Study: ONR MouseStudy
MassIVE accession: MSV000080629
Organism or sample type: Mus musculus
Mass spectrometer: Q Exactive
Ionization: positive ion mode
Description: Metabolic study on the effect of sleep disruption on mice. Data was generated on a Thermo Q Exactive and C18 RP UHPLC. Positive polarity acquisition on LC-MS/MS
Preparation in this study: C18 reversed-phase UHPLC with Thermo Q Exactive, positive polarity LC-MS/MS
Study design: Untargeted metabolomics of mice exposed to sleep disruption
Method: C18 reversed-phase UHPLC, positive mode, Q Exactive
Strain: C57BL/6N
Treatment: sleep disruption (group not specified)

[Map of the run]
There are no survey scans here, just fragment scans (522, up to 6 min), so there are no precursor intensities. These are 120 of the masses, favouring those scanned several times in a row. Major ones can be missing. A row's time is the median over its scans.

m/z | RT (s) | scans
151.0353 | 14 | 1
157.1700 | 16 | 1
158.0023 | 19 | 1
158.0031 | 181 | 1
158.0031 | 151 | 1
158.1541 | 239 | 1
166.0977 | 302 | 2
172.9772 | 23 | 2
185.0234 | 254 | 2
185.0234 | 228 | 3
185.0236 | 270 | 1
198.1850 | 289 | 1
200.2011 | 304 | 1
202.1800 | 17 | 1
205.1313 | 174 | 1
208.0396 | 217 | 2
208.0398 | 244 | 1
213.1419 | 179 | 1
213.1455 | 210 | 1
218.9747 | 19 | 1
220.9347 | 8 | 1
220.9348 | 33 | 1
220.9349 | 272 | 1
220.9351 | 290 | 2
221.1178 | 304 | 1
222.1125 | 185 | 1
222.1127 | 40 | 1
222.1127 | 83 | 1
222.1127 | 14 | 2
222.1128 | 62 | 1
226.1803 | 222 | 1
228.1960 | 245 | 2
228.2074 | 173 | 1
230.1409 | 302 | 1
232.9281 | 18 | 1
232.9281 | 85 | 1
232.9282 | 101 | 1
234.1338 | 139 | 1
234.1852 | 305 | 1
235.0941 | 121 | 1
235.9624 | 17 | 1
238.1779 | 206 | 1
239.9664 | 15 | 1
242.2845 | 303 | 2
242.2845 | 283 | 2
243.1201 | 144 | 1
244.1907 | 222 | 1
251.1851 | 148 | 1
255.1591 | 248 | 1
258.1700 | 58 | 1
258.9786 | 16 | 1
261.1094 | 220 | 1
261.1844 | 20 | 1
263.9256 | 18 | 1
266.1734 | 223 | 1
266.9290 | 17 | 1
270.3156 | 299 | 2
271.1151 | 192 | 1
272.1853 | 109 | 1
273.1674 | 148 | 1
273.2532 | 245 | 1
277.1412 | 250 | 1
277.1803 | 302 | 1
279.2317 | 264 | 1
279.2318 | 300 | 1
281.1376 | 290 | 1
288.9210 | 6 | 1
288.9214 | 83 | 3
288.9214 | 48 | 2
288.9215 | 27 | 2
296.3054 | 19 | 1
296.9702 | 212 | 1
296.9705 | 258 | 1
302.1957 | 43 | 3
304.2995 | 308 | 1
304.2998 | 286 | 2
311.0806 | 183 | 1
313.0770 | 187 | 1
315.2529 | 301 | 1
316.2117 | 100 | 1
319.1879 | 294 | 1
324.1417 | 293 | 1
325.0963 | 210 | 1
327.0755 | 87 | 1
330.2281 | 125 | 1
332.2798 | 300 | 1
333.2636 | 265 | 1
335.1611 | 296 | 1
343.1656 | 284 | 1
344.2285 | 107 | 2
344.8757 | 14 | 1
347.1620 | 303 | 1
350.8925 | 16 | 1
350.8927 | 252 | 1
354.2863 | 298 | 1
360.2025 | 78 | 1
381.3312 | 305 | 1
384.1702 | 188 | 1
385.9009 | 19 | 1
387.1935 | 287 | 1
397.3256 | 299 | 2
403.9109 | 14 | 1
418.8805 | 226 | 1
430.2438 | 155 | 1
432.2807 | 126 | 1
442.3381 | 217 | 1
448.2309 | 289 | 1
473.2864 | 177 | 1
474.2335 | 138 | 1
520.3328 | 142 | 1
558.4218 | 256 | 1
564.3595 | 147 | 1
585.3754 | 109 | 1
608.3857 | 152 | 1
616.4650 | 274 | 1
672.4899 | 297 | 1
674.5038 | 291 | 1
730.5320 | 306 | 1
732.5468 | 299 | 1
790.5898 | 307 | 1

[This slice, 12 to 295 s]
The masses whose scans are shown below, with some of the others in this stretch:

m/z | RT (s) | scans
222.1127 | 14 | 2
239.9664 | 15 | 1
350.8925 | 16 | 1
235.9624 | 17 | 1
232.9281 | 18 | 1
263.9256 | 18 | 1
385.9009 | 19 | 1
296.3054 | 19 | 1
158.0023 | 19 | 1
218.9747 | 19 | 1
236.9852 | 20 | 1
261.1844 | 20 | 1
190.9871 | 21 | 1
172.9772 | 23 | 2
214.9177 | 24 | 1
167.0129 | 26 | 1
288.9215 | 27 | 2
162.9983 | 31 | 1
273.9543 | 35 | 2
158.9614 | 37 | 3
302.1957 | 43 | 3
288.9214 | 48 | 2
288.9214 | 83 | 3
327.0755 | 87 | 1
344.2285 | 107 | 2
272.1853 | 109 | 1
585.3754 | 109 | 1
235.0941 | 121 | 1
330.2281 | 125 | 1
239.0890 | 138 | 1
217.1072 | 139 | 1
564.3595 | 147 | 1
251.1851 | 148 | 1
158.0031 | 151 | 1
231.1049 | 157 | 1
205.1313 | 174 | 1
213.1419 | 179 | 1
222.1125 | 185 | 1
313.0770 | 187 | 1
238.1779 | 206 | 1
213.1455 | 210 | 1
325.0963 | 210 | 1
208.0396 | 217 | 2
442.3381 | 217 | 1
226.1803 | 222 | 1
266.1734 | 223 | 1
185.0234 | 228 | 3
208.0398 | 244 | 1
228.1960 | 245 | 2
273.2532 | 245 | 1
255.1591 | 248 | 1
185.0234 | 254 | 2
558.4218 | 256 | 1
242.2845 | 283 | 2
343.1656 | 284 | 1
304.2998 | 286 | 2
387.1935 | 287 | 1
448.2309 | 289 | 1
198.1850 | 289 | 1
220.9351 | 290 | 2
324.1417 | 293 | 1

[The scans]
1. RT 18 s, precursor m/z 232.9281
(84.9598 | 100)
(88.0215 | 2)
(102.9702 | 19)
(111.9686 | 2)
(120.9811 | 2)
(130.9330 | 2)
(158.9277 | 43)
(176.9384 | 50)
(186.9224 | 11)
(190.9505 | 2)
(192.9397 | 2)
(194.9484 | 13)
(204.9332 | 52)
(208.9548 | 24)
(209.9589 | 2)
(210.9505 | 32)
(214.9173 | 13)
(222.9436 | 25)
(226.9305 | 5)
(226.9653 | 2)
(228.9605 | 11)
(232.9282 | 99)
Likely inorganic or metal-containing ion.

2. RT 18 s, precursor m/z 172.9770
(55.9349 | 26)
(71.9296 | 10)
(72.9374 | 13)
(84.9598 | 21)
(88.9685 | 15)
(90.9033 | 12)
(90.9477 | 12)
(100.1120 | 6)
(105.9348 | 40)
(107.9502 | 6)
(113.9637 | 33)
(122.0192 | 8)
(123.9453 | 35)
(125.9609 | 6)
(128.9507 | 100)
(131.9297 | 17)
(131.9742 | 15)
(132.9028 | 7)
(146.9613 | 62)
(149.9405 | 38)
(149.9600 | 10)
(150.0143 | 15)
Likely inorganic or metal-containing ion.

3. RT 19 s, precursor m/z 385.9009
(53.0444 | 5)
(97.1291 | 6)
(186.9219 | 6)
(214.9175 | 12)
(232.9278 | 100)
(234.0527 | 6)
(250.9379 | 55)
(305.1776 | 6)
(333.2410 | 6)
Likely inorganic or metal-containing ion.

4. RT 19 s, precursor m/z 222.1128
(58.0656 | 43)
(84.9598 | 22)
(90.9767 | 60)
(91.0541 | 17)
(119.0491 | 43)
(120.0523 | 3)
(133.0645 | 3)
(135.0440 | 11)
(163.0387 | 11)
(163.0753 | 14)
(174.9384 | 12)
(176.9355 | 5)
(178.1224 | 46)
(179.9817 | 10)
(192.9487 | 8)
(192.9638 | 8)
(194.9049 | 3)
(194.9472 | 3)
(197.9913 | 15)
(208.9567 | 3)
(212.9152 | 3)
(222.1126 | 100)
Likely formula C12H15NO3 ([M+H]+, ion C12H16NO3+). A better scan would help confirm this.
Assigned peaks:
  222.1126: C12H16NO3+ precursor
  178.1224: C11H16NO+ (loss of CO2)
  163.0753: C10H11O2+ (loss of C2H5NO)
  163.0387: C9H7O3+ (loss of C3H9N)
  135.0440: C8H7O2+ (loss of C4H9NO)
  133.0645: C9H9O+ (loss of C3H7NO2)
  119.0491: C8H7O+ (loss of C4H9NO2)
  91.0541: C7H7+ (loss of C5H9NO3)
  58.0656: C3H8N+ (loss of C9H8O3)

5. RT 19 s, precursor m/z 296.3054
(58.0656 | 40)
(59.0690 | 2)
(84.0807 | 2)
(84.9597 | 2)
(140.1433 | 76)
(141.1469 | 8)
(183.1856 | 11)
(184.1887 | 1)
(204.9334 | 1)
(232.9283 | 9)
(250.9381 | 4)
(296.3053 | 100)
Best ion formula, uncertain: C18H38N3+.
Assigned peaks:
  296.3053: C18H38N3+ precursor
  183.1856: C11H23N2+ (loss of C7H15N)
  140.1433: C9H18N+ (loss of C9H20N2)
  58.0656: C3H8N+

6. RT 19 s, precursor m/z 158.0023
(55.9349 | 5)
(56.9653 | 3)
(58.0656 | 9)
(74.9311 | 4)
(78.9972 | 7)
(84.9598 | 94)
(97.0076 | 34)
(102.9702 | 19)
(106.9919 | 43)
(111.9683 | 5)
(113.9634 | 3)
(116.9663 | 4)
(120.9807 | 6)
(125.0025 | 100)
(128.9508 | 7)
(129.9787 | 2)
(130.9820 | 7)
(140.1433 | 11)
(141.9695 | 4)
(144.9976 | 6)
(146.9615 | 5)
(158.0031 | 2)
Likely calcium adduct ion: CaC6H4N3+.

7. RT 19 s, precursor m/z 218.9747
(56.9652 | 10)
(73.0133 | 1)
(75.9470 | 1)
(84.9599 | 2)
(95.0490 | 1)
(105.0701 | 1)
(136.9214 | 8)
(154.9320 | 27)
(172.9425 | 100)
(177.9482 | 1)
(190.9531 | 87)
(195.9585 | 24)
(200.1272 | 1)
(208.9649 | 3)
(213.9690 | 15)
Likely inorganic or metal-containing ion.

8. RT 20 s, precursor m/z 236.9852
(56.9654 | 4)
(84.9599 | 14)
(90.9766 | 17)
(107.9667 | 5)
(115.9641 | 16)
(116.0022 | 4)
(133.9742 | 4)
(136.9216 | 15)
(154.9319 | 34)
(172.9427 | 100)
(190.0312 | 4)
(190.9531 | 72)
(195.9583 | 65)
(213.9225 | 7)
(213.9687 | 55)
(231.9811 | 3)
Likely inorganic or metal-containing ion.

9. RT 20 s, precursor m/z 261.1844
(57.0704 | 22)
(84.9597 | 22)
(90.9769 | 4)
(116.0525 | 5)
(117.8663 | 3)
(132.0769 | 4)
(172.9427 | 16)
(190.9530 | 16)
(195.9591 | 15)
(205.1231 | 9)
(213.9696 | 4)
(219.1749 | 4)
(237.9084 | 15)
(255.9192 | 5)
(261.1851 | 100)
Best ion formula, uncertain: C17H25O2+. A better scan would help confirm this.

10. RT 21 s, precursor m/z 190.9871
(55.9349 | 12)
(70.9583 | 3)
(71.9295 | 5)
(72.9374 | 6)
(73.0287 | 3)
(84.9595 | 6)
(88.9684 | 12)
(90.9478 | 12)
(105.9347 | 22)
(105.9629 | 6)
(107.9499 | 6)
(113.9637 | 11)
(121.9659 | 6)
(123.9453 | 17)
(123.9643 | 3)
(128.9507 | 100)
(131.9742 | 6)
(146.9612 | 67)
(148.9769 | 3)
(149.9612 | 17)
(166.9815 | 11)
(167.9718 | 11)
Likely inorganic or metal-containing ion.

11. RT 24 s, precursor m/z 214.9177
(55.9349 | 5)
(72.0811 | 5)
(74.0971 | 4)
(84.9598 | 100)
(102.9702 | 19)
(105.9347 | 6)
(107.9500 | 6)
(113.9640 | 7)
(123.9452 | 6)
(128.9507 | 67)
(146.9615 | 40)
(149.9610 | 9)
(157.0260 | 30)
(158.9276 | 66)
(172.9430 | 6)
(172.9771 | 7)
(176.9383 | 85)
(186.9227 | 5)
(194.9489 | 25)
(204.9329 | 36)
Likely inorganic or metal-containing ion.

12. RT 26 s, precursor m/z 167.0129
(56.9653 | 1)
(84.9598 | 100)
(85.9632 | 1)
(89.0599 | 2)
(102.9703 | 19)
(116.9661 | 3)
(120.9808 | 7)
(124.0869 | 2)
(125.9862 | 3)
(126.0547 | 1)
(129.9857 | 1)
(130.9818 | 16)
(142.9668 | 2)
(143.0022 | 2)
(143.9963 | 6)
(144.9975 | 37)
Likely inorganic or metal-containing ion.

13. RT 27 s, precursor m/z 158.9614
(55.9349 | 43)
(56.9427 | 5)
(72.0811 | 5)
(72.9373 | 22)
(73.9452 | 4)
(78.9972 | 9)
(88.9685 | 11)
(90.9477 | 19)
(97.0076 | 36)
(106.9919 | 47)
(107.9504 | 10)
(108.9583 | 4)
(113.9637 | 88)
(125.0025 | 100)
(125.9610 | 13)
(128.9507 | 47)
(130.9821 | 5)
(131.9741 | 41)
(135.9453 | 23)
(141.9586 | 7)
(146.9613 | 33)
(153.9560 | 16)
Likely salt cluster ion.

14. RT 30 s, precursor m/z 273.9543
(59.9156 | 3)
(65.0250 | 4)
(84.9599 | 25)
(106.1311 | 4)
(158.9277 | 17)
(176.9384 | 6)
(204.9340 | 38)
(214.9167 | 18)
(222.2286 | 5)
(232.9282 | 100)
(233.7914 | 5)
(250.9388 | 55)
Likely inorganic or metal-containing ion.

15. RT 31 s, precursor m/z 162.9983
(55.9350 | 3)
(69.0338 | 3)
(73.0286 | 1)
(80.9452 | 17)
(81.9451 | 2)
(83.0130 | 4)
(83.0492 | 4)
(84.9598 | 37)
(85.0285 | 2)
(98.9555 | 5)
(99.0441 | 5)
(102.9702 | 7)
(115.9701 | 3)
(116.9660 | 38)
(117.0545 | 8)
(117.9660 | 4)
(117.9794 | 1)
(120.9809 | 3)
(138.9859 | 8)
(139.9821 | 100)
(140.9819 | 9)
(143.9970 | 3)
Likely inorganic or metal-containing ion. A better scan would help confirm this.

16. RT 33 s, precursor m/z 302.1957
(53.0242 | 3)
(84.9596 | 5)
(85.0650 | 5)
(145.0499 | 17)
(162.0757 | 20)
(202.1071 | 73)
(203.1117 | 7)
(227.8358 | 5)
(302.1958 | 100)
Likely CC1(C)CC(O)CC(C)(C)N1CCOC(=O)CCC(=O)O (C15H27NO5, [M+H]+).
Assigned peaks:
  302.1958: C15H28NO5+ precursor
  202.1071: C9H16NO4+ (loss of C6H12O)
  162.0757: C6H12NO4+ (loss of C9H16O)
  145.0499: C6H9O4+ (piece *CCOC(=O)CCC(=O)O)
  85.0650: C5H9O+
Candidates for C15H27NO5 [M+H]+, with the chance of each:
  CC1(C)CC(O)CC(C)(C)N1CCOC(=O)CCC(=O)O 72%
  other 28%

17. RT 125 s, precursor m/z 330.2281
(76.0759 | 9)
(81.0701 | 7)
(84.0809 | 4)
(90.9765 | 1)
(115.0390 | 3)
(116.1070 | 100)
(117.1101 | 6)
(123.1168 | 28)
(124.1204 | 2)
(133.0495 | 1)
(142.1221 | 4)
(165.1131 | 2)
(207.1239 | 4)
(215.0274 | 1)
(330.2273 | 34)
Likely formula C17H31NO5 ([M+H]+, ion C17H32NO5+). Likely class: Fatty Acyls.
Assigned peaks:
  330.2273: C17H32NO5+ precursor
  207.1239: C9H19O5+ (loss of C8H13N)
  123.1168: C9H15+
  116.1070: C6H14NO+
  81.0701: C6H9+
  76.0759: C3H10NO+
Candidates for C17H31NO5 [M+H]+, with the chance of each:
  COCCN1C(C)(C)CC(OC(=O)CCCC(=O)O)CC1(C)C (in silico) 9%
  COCCN1C(C)(C)CC(OC(=O)CCC(=O)OC)CC1(C)C (in silico) 6%
  other 85%

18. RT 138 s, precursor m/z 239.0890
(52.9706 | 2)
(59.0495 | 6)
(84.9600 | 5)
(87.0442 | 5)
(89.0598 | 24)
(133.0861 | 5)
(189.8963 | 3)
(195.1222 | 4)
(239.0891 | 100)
[M+Na]+ of C10H16O5; best candidate, uncertain: Lactone G (AA-DEG), O=C1CCCCC(=O)OCCOCCO1. This ion alone may not settle the call.
Assigned peaks:
  239.0891: C10H16NaO5+ precursor
  133.0861: C6H13O3+ (loss of C4H3NaO2)
  89.0598: C4H9O2+ (loss of C6H7NaO3)
  87.0442: C4H7O2+ (loss of C6H9NaO3)
  59.0495: C3H7O+ (loss of C7H9NaO4)

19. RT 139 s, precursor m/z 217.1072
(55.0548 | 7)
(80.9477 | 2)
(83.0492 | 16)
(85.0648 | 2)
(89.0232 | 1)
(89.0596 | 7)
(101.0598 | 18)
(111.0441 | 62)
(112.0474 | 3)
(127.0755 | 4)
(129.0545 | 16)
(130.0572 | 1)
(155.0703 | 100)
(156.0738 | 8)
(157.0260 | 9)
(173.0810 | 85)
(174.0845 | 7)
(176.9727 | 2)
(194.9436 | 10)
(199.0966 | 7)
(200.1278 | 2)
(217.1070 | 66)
Appears at about the same time as scan 18, and the two masses fit one molecule, C10H16O5, as [M+Na]+ there and [M+H]+ here. So this ion is probably C10H17O5+.
Assigned peaks:
  217.1070: C10H17O5+ precursor
  199.0966: C10H15O4+ (loss of H2O)
  173.0810: C8H13O4+ (loss of C2H4O)
  155.0703: C8H11O3+ (loss of C2H6O2)
  129.0545: C6H9O3+ (loss of C4H8O2)
  111.0441: C6H7O2+ (loss of C4H10O3)
  101.0598: C5H9O2+ (loss of C5H8O3)
  89.0596: C4H9O2+ (loss of C6H8O3)
  83.0492: C5H7O+ (loss of C5H10O4)
  55.0548: C4H7+ (loss of C6H10O5)

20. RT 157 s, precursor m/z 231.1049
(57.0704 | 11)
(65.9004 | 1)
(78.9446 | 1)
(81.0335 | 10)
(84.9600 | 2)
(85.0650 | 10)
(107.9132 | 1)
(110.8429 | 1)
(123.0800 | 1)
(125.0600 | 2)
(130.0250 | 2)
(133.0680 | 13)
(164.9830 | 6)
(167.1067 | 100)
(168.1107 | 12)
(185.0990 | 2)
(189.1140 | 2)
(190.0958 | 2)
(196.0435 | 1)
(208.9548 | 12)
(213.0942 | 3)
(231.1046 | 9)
Best ion formula, uncertain: C11H19O3S+.
Assigned peaks:
  231.1046: C11H19O3S+ precursor
  167.1067: C10H15O2+ (loss of CH4OS)
  133.0680: C6H13OS+ (loss of C5H6O2)
  85.0650: C5H9O+ (loss of C6H10O2S)
  81.0335: C5H5O+ (loss of C6H14O2S)
  57.0704: C4H9+ (loss of C7H10O3S)

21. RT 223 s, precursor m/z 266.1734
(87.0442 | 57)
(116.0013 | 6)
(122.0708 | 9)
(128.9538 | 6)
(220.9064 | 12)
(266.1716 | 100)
Likely formula C13H25NO3 ([M+Na]+, ion C13H25NNaO3+). Likely class: Fatty Acyls. This ion alone may not settle the call.
Assigned peaks:
  266.1716: C13H25NNaO3+ precursor
  87.0442: C4H7O2+ (loss of C9H18NNaO)

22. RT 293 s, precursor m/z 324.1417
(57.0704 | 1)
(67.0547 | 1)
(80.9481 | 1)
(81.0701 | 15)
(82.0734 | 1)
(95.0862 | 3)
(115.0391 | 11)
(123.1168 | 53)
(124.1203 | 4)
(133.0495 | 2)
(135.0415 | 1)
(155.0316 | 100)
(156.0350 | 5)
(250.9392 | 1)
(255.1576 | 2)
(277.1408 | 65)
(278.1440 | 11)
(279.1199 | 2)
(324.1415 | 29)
Likely formula C14H23NO6 ([M+Na]+, ion C14H23NNaO6+). Likely class: Fatty Acyls.
Assigned peaks:
  324.1415: C14H23NNaO6+ precursor
  155.0316: C5H8NaO4+ (loss of C9H15NO2)
  123.1168: C9H15+
  115.0391: C5H7O3+
  81.0701: C6H9+

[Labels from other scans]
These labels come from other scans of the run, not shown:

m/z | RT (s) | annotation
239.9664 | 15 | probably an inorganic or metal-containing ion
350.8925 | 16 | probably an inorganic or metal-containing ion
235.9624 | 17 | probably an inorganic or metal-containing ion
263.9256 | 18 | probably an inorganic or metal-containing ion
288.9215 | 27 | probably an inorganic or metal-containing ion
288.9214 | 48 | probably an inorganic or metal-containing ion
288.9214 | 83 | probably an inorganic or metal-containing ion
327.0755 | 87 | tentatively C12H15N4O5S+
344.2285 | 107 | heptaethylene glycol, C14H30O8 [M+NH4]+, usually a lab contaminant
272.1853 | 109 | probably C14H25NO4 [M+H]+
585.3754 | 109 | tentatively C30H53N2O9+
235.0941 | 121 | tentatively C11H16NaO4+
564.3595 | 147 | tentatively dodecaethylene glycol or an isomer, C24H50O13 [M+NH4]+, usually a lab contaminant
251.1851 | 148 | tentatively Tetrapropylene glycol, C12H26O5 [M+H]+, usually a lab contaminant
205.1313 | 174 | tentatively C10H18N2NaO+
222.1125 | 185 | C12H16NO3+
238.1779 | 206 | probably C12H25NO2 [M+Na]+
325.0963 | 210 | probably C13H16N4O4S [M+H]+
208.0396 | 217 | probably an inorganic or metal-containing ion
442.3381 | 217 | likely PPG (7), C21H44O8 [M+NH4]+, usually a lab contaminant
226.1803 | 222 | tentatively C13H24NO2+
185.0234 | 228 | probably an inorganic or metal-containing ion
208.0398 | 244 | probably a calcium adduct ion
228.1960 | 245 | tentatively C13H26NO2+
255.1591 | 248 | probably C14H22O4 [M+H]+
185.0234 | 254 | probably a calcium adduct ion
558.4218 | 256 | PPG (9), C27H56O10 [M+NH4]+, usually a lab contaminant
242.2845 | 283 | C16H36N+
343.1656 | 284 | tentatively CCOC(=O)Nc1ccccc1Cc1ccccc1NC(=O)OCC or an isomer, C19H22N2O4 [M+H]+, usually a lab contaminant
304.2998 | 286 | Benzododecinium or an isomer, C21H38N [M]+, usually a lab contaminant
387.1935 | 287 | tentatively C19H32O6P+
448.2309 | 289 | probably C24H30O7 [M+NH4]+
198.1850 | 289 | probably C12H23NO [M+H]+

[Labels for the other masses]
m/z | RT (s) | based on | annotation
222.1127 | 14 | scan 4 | probably C12H15NO3 [M+H]+
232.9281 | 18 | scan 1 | probably an inorganic or metal-containing ion
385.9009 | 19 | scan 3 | probably an inorganic or metal-containing ion
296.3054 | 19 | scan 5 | tentatively C18H38N3+
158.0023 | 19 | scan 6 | probably a calcium adduct ion
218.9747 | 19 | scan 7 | probably an inorganic or metal-containing ion
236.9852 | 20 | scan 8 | probably an inorganic or metal-containing ion
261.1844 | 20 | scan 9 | tentatively C17H25O2+
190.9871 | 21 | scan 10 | probably an inorganic or metal-containing ion
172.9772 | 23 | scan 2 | probably an inorganic or metal-containing ion
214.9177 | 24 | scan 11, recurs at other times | probably an inorganic or metal-containing ion (perhaps background, or a peak's tail)
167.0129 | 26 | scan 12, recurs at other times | probably an inorganic or metal-containing ion (perhaps background, or a peak's tail)
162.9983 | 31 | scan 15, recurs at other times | probably an inorganic or metal-containing ion (perhaps background, or a peak's tail)
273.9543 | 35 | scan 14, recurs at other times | probably an inorganic or metal-containing ion (perhaps background, or a peak's tail)
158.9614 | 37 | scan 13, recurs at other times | probably a salt cluster ion (perhaps background, or a peak's tail)
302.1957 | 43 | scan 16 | likely CC1(C)CC(O)CC(C)(C)N1CCOC(=O)CCC(=O)O, C15H27NO5 [M+H]+, usually a lab contaminant
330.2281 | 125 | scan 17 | probably C17H31NO5 [M+H]+
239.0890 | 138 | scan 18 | tentatively Lactone G (AA-DEG), C10H16O5 [M+Na]+, usually a lab contaminant
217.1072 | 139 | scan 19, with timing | probably [M+H]+ of the molecule that gives 239.0890 (tentatively Lactone G (AA-DEG)), usually a lab contaminant
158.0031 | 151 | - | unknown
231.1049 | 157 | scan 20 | tentatively C11H19O3S+
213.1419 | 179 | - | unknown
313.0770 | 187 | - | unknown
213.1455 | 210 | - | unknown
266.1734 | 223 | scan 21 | probably C13H25NO3 [M+Na]+
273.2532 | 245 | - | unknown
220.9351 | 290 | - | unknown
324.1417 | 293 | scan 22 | probably C14H23NO6 [M+Na]+

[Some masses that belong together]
- At 138 s, 2 masses probably come from one molecule, tentatively Lactone G (AA-DEG) (C10H16O5), usually a lab contaminant: 239.0890 [M+Na]+ and 217.1072 [M+H]+.